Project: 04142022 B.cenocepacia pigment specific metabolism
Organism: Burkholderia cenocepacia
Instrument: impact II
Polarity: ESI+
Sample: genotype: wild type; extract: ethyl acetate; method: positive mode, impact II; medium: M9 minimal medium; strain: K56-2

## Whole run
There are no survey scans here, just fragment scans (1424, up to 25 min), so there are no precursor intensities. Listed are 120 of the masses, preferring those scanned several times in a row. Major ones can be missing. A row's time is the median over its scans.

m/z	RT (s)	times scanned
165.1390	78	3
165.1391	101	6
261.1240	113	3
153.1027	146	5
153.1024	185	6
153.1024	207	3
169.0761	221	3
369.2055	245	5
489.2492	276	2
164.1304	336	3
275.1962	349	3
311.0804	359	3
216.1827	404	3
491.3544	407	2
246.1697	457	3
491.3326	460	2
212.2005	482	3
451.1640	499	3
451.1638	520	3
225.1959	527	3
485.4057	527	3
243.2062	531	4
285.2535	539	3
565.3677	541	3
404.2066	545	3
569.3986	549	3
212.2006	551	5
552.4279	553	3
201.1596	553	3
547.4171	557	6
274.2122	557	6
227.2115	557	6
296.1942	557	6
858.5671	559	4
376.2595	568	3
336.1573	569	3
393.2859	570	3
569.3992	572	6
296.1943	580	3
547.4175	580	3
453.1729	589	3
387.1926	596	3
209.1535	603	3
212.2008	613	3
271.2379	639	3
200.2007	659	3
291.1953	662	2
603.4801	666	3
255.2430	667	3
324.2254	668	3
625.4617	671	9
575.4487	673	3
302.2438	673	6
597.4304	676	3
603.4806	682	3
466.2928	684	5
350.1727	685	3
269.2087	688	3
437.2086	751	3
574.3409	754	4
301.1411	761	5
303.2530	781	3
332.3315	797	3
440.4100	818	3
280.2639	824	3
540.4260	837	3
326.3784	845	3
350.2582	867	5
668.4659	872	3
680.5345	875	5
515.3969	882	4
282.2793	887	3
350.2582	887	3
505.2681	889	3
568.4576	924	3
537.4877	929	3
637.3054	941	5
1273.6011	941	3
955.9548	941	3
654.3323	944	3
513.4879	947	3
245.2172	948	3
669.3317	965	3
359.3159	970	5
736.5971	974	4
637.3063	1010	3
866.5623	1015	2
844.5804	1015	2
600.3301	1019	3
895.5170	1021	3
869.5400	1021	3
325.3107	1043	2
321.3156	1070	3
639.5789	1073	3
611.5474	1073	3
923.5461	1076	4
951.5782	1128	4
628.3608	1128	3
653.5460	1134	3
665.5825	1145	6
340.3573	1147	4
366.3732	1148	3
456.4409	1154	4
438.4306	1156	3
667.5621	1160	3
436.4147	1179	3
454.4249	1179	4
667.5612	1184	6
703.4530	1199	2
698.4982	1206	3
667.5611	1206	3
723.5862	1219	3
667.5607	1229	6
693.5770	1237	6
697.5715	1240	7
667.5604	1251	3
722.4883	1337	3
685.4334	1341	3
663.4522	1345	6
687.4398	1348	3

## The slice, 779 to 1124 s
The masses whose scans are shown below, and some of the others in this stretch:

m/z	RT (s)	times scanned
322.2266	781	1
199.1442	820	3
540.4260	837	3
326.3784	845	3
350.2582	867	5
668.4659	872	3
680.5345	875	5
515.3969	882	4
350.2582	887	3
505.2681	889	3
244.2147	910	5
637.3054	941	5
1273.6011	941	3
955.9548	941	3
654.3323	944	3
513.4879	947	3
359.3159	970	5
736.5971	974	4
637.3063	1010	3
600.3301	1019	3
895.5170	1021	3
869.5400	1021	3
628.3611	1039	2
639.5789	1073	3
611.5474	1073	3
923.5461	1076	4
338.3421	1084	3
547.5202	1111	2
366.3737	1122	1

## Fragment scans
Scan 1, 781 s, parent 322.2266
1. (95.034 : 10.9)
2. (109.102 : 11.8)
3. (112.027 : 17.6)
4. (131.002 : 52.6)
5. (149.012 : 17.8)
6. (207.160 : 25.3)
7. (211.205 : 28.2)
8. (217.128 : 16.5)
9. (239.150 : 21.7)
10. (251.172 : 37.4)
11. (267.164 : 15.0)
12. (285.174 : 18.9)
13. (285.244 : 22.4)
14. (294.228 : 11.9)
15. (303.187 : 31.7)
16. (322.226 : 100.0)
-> Low-mass fragments fit 109.102 C8H13+, 95.034 C3H3N4+. No formula scored well. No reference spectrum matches.

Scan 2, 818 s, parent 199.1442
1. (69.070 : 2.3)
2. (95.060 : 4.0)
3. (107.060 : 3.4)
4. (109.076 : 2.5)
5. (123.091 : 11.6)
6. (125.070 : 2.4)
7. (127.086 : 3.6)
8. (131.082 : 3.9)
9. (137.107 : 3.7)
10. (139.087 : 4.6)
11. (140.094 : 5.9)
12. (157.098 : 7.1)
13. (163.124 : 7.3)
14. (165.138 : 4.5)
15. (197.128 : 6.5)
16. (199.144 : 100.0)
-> Neutral losses: 2 H2O to 163.124, C3H6 to 157.098, C5H8 to 131.082. C10H19N2O2+; most likely C10H18N2O2 as [M+H]+. No structure assigned.
Possible structures for C10H18N2O2 [M+H]+ (probability):
Cc1c(C(C)C)n(O)c(C(C)C)[n+]1[O-] (7%)
CC1CC(=NO)C(C(C)C)CC1=NO (4%)
none of these (89%)

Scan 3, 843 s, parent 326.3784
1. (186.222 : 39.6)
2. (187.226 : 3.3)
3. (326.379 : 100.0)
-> Likely Didecyl-dimethylammonium, CCCCCCCCCC[N+](C)(C)CCCCCCCCCC or a close isomer (C22H48N, [M]+). Class: Organonitrogen compounds. This scan alone may not settle the call.

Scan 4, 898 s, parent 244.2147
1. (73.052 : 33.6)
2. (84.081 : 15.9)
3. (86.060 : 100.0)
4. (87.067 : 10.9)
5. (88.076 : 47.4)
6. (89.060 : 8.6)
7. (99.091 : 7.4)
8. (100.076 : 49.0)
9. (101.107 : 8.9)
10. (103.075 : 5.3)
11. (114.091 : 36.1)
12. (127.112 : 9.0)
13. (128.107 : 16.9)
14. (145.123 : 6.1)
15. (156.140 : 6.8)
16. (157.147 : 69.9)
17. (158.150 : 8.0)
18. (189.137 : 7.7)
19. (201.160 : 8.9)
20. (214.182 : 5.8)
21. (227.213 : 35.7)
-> Low-mass fragments fit 101.107 C5H13N2+, 99.091 C5H11N2+. No formula scored well. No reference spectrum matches.

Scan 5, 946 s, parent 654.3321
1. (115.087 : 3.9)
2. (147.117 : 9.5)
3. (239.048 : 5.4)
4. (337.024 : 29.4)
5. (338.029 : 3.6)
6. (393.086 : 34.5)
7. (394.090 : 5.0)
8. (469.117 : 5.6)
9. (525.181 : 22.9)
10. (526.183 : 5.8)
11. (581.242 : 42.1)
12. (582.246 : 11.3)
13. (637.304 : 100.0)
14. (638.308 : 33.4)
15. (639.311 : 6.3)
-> Neutral losses: NH3 to 637.304. [M+NH4]+ of C33H50O8P2; best candidate, uncertain: CC(C)(C)c1ccc(OP2(=O)OCC3(CO2)COP(=O)(Oc2ccc(C(C)(C)C)cc2C(C)(C)C)OC3)c(C(C)(C)C)c1. This scan alone may not settle the call.
Possible structures for C33H50O8P2 [M+NH4]+ (probability):
CC(C)(C)c1ccc(OP2(=O)OCC3(CO2)COP(=O)(Oc2ccc(C(C)(C)C)cc2C(C)(C)C)OC3)c(C(C)(C)C)c1 (57%)
none of these (43%)

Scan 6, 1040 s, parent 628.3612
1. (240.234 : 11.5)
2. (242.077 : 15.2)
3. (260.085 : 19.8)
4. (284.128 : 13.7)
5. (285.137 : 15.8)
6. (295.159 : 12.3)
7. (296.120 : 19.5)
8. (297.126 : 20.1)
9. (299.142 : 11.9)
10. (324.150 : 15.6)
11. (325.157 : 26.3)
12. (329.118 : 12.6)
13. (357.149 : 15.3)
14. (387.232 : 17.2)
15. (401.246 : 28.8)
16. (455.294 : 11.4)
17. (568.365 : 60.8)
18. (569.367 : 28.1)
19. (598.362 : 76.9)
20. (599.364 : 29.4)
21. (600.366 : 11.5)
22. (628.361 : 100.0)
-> No formula scored well. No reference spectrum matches.

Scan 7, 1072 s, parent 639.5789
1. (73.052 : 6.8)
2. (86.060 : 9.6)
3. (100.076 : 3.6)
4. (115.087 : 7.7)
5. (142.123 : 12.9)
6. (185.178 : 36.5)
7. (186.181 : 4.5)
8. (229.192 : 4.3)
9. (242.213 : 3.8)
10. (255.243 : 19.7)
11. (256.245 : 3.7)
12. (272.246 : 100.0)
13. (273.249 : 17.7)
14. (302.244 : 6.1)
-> Low-mass fragments fit 142.123 C8H16NO+, 115.087 C5H11N2O+, 86.060 C4H8NO+. No formula scored well. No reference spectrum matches.

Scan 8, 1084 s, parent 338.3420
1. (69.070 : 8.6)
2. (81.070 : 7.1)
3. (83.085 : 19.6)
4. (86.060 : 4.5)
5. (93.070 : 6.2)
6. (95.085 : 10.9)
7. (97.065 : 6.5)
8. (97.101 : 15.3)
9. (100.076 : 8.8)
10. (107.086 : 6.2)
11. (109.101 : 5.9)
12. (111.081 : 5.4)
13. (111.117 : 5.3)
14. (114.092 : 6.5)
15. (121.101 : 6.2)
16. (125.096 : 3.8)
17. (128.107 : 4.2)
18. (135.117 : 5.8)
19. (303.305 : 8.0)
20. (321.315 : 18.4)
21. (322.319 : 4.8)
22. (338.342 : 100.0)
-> Neutral losses: NH3 to 321.315, H2O + NH3 to 303.305. C22H44NO+; most likely C22H43NO as [M+H]+. No structure assigned. Class: Fatty Acyls.

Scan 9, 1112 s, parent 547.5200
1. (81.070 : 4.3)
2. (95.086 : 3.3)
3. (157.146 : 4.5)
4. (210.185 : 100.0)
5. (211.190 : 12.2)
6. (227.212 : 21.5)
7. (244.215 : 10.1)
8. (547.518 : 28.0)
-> Formula candidates: C35H67N2O2+ 0.80. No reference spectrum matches.

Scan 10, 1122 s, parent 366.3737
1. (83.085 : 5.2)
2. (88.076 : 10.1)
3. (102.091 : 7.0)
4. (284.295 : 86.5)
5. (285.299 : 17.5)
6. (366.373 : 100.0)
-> Likely N-cyclohexyloctadecanamide, CCCCCCCCCCCCCCCCCC(=O)NC1CCCCC1 or a close isomer (C24H47NO, [M+H]+). Class: Fatty Acyls.

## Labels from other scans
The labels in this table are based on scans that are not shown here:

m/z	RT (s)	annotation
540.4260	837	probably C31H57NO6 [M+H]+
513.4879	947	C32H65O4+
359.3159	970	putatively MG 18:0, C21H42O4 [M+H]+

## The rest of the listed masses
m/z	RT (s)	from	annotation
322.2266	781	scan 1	unknown
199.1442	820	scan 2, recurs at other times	probably C10H18N2O2 [M+H]+ (perhaps background, or a peak's tail)
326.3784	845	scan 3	likely Didecyl-dimethylammonium or an isomer, C22H48N [M]+, usually a lab contaminant
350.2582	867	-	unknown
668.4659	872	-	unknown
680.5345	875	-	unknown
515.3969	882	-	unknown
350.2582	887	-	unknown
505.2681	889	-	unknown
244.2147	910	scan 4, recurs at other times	unknown (perhaps background, or a peak's tail)
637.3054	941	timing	probably [M+H]+ of the molecule that gives 654.3323 (C33H50O8P2), usually a lab contaminant
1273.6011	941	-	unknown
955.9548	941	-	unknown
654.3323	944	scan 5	tentatively CC(C)(C)c1ccc(OP2(=O)OCC3(CO2)COP(=O)(Oc2ccc(C(C)(C)C)cc2C(C)(C)C)OC3)c(C(C)(C)C)c1, C33H50O8P2 [M+NH4]+, usually a lab contaminant
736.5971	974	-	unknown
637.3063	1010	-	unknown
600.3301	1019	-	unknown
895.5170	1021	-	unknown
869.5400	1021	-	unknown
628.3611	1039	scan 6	unknown
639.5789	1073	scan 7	unknown
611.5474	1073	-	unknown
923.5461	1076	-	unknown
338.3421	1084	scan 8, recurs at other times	probably C22H43NO [M+H]+ (perhaps background, or a peak's tail)
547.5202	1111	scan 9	unknown
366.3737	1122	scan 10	likely N-cyclohexyloctadecanamide or an isomer, C24H47NO [M+H]+, usually a lab contaminant

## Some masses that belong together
- At 944 s, 2 masses probably come from one molecule, tentatively CC(C)(C)c1ccc(OP2(=O)OCC3(CO2)COP(=O)(Oc2ccc(C(C)(C)C)cc2C(C)(C)C)OC3)c(C(C)(C)C)c1 (C33H50O8P2), usually a lab contaminant: 654.3323 [M+NH4]+ and 637.3054 [M+H]+.